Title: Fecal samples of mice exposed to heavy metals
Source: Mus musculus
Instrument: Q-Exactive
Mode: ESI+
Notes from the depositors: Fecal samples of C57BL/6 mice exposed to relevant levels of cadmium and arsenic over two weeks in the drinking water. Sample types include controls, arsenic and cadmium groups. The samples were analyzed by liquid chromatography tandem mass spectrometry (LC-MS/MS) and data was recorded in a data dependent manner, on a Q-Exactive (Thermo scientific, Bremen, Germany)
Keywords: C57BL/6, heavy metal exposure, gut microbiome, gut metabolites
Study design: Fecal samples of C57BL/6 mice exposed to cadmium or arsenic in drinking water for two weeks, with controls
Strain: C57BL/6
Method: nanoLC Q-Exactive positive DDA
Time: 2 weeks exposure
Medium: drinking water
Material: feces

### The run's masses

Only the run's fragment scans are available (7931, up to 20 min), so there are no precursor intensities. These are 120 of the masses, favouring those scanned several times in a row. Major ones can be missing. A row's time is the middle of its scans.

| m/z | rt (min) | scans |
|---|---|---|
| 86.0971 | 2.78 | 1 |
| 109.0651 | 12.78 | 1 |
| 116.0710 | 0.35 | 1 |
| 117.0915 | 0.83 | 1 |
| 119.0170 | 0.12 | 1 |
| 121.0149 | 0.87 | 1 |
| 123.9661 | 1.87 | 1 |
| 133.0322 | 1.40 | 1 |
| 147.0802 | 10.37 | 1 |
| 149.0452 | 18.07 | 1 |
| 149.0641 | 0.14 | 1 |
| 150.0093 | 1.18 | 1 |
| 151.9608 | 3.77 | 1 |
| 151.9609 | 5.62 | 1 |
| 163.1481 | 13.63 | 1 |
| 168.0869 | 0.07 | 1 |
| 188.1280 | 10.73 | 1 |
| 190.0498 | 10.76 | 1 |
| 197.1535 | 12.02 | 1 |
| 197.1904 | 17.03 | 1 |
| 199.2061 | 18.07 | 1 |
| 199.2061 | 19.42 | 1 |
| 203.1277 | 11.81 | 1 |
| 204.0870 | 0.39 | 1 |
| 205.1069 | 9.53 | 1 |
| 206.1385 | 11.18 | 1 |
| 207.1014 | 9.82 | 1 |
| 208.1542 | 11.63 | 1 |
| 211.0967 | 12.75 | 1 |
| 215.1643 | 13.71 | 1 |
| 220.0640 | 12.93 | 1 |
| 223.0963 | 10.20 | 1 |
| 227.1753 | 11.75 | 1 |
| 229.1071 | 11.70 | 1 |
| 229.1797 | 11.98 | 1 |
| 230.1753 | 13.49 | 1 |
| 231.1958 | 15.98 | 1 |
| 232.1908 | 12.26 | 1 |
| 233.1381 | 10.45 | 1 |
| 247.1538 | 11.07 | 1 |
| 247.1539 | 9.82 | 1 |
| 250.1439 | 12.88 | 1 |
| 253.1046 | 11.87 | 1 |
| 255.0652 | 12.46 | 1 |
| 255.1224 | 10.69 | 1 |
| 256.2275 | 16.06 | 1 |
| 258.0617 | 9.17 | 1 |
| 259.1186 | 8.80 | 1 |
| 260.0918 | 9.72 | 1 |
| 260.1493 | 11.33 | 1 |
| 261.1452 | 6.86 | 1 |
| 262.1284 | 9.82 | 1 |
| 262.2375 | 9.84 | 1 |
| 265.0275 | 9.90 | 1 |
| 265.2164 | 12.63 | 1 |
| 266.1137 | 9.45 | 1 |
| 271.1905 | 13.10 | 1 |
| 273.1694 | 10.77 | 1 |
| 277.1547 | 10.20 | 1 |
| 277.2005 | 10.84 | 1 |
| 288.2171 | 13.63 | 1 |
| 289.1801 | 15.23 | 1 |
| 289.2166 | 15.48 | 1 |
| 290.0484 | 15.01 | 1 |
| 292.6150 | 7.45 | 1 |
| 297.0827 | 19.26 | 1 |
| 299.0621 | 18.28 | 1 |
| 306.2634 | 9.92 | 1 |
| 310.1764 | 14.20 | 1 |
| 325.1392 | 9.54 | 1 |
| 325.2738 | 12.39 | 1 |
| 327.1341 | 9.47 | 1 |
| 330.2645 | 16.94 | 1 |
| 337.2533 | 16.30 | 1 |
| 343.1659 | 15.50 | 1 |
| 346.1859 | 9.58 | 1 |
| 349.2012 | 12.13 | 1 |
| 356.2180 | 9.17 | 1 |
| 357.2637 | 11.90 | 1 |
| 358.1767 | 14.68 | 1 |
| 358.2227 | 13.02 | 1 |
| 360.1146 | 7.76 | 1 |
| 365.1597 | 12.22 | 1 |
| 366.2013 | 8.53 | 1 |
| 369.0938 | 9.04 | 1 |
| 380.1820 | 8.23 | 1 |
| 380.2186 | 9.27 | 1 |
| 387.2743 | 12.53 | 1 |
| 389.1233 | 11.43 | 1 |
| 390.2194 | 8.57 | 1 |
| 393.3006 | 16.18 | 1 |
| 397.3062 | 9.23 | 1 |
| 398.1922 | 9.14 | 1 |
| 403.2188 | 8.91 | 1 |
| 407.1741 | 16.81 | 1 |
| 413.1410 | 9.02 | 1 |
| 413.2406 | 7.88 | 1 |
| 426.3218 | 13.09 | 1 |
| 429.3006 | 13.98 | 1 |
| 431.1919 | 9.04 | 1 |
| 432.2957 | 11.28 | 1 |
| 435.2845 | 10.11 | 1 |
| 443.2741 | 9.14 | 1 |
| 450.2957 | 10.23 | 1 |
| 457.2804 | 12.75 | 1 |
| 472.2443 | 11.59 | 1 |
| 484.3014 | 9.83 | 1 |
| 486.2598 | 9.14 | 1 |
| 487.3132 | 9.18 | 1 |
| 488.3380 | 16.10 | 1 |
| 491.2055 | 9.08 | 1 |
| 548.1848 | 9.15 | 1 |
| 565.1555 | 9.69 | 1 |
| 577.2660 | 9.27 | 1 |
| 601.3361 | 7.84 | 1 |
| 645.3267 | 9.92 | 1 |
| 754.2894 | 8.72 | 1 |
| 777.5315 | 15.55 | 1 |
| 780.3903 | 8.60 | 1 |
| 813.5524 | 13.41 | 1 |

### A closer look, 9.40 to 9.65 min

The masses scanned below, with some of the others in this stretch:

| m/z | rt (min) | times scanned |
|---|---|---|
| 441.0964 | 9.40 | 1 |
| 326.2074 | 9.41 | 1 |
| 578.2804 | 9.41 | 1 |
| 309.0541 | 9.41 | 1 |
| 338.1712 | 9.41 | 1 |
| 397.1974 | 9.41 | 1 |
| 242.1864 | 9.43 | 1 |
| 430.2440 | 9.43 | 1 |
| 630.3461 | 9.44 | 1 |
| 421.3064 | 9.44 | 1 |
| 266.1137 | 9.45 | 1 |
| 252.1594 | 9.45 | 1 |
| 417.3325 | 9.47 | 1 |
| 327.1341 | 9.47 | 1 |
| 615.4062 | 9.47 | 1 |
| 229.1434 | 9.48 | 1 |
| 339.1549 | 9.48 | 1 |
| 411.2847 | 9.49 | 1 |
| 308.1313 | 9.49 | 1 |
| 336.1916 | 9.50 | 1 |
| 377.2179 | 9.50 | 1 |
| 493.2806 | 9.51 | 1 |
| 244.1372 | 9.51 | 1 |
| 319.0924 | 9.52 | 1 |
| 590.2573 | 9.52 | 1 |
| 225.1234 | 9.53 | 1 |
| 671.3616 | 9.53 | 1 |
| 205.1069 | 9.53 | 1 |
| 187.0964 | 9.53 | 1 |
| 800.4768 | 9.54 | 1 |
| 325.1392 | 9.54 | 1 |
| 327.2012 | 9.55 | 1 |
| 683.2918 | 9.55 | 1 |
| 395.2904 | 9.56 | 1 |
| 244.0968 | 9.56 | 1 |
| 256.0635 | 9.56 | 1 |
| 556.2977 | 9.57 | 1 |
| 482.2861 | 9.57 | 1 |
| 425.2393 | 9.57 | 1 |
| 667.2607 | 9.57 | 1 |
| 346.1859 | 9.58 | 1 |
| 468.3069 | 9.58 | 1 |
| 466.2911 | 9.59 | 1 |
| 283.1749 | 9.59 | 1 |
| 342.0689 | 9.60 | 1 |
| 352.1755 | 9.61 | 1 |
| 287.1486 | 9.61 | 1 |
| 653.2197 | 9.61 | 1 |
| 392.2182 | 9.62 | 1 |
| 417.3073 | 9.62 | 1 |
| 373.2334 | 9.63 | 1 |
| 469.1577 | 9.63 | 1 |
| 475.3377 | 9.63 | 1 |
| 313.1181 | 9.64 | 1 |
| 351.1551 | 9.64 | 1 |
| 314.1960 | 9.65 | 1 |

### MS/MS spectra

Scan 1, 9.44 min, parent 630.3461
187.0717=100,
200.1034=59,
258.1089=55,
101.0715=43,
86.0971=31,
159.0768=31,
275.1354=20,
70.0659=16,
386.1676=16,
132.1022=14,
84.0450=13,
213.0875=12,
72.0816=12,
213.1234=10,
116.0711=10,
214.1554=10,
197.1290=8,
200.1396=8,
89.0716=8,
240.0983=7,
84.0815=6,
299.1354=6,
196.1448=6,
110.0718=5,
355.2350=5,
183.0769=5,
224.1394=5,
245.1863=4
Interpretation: C27H48N7O10+; most likely C27H47N7O10 as [M+H]+. No structure assigned. Class: Carboxylic acids and derivatives.

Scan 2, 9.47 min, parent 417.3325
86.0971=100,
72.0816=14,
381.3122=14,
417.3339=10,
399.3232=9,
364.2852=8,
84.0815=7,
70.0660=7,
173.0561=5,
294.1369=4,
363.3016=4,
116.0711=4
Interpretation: C22H45N2O5+; most likely C22H44N2O5 as [M+H]+. No structure assigned.

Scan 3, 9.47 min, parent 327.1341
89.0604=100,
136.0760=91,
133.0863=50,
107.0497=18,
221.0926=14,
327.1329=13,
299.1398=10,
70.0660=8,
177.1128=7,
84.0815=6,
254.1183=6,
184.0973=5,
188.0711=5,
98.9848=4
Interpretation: Tentatively O=C1NC(Cc2ccc(O)cc2)C(=O)NC1Cc1ccc(O)cc1 or a related isomer (C18H18N2O4, [M+H]+).
Ranked candidates for C18H18N2O4 [M+H]+:
  O=C1NC(Cc2ccc(O)cc2)C(=O)NC1Cc1ccc(O)cc1, p=0.42
  none of these, p=0.58

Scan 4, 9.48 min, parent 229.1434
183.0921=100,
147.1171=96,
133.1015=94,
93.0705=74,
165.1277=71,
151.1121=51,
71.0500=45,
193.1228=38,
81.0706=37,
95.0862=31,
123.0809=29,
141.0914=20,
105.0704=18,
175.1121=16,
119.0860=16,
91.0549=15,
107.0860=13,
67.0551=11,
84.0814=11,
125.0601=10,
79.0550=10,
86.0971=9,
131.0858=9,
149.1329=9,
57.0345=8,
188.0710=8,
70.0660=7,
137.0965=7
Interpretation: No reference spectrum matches. No confident formula. Losses from the precursor: 2 H2O to 193.1228, 3 H2O to 175.1121, CH2O2 + H2O to 165.1277. Small ions: 107.0860 C8H11+, 95.0862 C7H11+, 93.0705 C7H9+, 81.0706 C6H9+, 71.0500 C4H7O+.

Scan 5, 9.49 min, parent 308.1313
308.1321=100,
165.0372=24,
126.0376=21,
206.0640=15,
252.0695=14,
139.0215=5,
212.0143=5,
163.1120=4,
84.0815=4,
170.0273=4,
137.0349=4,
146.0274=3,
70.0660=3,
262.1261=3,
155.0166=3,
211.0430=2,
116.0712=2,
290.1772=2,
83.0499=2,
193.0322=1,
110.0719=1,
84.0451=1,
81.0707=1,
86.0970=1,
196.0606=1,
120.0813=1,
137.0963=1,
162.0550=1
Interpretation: Level 4: C16H21NO3S | [M+H]+.

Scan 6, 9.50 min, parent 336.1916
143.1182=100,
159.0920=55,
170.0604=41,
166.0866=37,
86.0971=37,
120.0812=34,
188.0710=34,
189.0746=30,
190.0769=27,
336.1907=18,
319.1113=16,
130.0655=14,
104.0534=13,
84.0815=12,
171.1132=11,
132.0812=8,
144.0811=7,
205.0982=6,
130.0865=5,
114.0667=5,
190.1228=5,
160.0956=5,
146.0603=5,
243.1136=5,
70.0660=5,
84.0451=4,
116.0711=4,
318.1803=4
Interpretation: C17H26N3O4+; most likely C17H25N3O4 as [M+H]+. No structure assigned.

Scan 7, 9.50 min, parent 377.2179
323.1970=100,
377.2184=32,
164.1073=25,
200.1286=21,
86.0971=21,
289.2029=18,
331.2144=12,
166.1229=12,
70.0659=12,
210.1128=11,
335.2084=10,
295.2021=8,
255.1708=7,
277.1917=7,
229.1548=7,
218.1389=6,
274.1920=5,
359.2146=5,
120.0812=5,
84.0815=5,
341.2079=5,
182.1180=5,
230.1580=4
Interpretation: Tentative composition C19H29N4O4+. Another ion of the same compound would help confirm this.

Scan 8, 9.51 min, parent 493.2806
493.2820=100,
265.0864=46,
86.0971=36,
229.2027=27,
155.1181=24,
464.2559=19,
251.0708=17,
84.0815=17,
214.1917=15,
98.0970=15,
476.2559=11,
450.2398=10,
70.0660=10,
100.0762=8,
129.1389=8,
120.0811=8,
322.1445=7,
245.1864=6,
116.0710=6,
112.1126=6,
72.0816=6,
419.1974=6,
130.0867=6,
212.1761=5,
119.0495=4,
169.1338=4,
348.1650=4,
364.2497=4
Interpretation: Tentative composition C28H37N4O4+.
Ranked candidates for C28H36N4O4 [M+H]+:
  O=C1C2c3cc(ccc3OC2c2ccc(O)cc2)C2CC(O)=NCCCN1CCCCNCCCN2, p=0.21
  none of these, p=0.79

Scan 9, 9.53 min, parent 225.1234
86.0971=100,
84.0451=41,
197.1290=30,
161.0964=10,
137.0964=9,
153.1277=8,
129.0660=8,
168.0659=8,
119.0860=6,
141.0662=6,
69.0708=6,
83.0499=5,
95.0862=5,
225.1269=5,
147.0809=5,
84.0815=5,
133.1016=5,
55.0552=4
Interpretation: Composition C11H17N2O3+; not identified further.

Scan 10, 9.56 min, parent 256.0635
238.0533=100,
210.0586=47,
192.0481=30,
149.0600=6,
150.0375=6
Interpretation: C11H14NO4S+; most likely C11H13NO4S as [M+H]+. No structure assigned.

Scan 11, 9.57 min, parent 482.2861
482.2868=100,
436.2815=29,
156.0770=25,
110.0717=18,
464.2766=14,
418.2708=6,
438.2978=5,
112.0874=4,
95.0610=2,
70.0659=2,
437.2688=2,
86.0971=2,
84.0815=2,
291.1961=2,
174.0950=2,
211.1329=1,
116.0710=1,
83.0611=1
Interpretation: C24H40N3O7+; most likely C24H39N3O7 as [M+H]+. No structure assigned. Class: Carboxylic acids and derivatives.

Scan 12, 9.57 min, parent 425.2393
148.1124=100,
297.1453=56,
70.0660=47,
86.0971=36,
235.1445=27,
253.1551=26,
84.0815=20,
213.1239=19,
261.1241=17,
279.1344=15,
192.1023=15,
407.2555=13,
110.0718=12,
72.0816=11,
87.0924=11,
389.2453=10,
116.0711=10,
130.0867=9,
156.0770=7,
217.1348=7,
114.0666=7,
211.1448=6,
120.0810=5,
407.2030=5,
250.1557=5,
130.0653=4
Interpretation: C20H33N4O6+; most likely C20H32N4O6 as [M+H]+. No structure assigned. A better scan would help confirm this.

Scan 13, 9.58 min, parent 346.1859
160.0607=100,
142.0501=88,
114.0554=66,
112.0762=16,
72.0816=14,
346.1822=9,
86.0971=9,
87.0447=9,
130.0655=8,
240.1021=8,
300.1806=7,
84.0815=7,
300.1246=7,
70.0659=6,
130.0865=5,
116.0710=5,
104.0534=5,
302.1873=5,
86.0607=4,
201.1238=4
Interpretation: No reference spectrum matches. No confident formula. Small ions: 142.0501 C6H8NO3+, 114.0554 C5H8NO2+, 87.0447 C4H7O2+, 86.0971 C5H12N+, 72.0816 C4H10N+.

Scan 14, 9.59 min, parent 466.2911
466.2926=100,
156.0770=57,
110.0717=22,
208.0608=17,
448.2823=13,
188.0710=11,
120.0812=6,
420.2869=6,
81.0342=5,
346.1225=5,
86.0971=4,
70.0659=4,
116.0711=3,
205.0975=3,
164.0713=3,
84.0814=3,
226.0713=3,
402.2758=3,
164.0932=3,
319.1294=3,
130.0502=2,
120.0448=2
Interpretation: Tentative composition C24H40N3O6+.

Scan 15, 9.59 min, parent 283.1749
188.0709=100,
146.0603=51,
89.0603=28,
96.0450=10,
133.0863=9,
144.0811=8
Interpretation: Composition C12H27O7+; not identified further. A better scan would help confirm this. Much of the strong signal is not assigned to this ion.

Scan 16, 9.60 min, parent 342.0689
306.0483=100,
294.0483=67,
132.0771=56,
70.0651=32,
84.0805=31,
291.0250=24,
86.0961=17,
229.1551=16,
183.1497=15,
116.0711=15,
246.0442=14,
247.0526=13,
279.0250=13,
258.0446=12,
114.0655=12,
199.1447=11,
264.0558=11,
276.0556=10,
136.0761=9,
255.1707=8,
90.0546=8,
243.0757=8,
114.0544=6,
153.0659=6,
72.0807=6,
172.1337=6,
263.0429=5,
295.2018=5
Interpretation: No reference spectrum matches. No confident formula. Losses from the precursor: 2 H2O to 306.0483. Small ions: 116.0711 C5H10NO2+, 90.0546 C3H8NO2+, 86.0961 C5H12N+, 84.0805 C5H10N+, 70.0651 C4H8N+. Commonly read as 86.0961 (leucine or isoleucine immonium), 84.0805 (lysine or pipecolate immonium), 70.0651 (proline immonium), though other structures fit.

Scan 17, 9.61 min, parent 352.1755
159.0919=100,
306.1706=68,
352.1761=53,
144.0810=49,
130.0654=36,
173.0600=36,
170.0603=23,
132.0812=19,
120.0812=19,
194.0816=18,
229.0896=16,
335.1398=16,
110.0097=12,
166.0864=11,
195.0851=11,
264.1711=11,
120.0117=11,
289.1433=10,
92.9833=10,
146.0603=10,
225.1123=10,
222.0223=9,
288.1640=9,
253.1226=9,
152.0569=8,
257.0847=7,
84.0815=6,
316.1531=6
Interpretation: C18H26NO6+; most likely C18H25NO6 as [M+H]+. No structure assigned. A better scan would help confirm this.

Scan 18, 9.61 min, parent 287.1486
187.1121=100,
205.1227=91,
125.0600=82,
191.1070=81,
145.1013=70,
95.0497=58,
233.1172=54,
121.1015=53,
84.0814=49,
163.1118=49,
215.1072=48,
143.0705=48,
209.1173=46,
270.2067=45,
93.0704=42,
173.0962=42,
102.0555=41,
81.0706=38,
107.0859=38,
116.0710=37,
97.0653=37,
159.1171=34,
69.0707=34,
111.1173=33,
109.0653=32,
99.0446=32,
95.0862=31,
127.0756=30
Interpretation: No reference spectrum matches. No confident formula. Losses from the precursor: 3 H2O to 233.1172, C6H8O6 to 111.1173, C6H12O6 to 107.0859. Small ions: 121.1015 C9H13+, 102.0555 C4H8NO2+, 95.0497 C6H7O+, 93.0704 C7H9+, 84.0814 C5H10N+. Commonly read as 84.0814 (lysine or pipecolate immonium), though other structures fit.

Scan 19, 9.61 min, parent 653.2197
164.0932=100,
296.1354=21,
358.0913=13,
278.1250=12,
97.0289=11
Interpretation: Tentatively CN(C)c1ncnc2c1ncn2C1OC(COP(=O)(O)OCC2OC(n3cnc4c(N(C)C)ncnc43)C(O)C2O)C(O)C1O or a related isomer (C24H33N10O10P, [M+H]+).
Ranked candidates for C24H33N10O10P [M+H]+:
  CN(C)c1ncnc2c1ncn2C1OC(COP(=O)(O)OCC2OC(n3cnc4c(N(C)C)ncnc43)C(O)C2O)C(O)C1O, p=0.35
  CN(C)c1ncnc2c1ncn2C1OC(COP(=O)(O)OC2C(CO)OC(n3cnc4c(N(C)C)ncnc43)C2O)C(O)C1O (in silico), p=0.05
  CN(C)c1ncnc2c1ncn2C1OC(COP(=O)(O)OC2C(O)C(CO)OC2n2cnc3c(N(C)C)ncnc32)C(O)C1O (in silico), p=0.05
  none of these, p=0.55

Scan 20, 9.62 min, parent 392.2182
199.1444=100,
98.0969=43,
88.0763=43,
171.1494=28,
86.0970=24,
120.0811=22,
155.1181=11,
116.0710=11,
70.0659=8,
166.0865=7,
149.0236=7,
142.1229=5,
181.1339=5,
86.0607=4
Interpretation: Tentative composition C20H30N3O5+.

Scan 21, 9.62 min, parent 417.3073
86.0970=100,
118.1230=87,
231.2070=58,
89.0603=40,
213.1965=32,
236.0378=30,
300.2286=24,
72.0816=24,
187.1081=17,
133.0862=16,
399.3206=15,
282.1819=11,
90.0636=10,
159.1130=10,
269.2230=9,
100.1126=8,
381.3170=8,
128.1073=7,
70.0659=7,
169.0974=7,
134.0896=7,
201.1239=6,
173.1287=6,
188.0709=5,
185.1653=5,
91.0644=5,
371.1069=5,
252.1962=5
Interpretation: C20H41N4O5+; most likely C20H40N4O5 as [M+H]+. No structure assigned. Class: Polypeptides.

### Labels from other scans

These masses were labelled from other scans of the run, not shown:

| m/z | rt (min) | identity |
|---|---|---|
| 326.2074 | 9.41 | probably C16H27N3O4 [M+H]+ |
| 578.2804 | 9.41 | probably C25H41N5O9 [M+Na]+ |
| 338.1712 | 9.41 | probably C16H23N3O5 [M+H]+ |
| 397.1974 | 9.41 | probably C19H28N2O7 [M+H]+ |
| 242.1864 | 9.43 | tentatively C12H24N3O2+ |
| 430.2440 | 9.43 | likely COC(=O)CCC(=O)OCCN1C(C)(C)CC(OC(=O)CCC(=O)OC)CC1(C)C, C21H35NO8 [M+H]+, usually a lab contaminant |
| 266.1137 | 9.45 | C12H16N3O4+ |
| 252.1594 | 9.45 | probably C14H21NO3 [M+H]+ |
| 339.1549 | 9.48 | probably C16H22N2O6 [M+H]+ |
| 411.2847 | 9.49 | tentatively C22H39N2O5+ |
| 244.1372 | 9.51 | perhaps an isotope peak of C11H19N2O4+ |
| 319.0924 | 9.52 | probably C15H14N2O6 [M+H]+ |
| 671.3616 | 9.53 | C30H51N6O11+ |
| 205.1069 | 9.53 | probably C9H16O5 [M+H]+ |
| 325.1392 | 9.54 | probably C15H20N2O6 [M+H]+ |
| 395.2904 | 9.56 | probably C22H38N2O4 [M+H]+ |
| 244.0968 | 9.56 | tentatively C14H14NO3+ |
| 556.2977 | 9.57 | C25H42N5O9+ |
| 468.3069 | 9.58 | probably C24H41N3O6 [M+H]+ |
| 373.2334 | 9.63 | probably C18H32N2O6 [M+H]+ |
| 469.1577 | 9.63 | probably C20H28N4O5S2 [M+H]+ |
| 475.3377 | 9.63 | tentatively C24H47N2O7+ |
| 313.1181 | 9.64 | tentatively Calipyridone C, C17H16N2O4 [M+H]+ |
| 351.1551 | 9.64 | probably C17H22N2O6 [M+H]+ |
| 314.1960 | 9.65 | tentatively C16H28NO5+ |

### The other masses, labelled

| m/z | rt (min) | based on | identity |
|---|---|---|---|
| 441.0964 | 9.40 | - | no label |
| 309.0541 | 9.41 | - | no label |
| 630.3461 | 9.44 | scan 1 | probably C27H47N7O10 [M+H]+ |
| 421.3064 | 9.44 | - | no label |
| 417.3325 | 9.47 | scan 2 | probably C22H44N2O5 [M+H]+ |
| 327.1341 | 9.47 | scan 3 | tentatively O=C1NC(Cc2ccc(O)cc2)C(=O)NC1Cc1ccc(O)cc1 or an isomer, C18H18N2O4 [M+H]+ |
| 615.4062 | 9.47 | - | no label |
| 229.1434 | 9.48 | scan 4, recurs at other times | no label (perhaps background, or a peak's tail) |
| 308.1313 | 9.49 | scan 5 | probably C16H21NO3S [M+H]+ |
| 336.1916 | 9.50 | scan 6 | probably C17H25N3O4 [M+H]+ |
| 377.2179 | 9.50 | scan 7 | tentatively C19H29N4O4+ |
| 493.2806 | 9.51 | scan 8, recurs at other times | tentatively C28H37N4O4+ (perhaps background, or a peak's tail) |
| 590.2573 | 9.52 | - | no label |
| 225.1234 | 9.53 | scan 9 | C11H17N2O3+ |
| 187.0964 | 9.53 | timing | probably [M+H-H2O]+ of the molecule that gives 205.1069 (C9H16O5) |
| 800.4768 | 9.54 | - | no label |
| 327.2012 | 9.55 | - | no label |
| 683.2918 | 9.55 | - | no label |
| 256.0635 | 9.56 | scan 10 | probably C11H13NO4S [M+H]+ |
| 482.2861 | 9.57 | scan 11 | probably C24H39N3O7 [M+H]+ |
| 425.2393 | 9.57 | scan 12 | probably C20H32N4O6 [M+H]+ |
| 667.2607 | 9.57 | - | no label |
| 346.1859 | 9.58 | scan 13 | no label |
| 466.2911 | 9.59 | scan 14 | tentatively C24H40N3O6+ |
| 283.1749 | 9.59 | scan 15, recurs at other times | probably C12H27O7+ (the spectrum may be mixed) (perhaps background, or a peak's tail) |
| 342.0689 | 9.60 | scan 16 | no label |
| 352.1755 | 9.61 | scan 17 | probably C18H25NO6 [M+H]+ |
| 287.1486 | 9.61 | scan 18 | no label |
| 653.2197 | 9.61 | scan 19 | tentatively CN(C)c1ncnc2c1ncn2C1OC(COP(=O)(O)OCC2OC(n3cnc4c(N(C)C)ncnc43)C(O)C2O)C(O)C1O or an isomer, C24H33N10O10P [M+H]+ |
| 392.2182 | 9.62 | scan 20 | tentatively C20H30N3O5+ |
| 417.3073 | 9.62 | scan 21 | probably C20H40N4O5 [M+H]+ |

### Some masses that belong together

- At 9.53 min, 2 masses probably come from one molecule, C9H16O5: 205.1069 [M+H]+ and 187.0964 [M+H-H2O]+.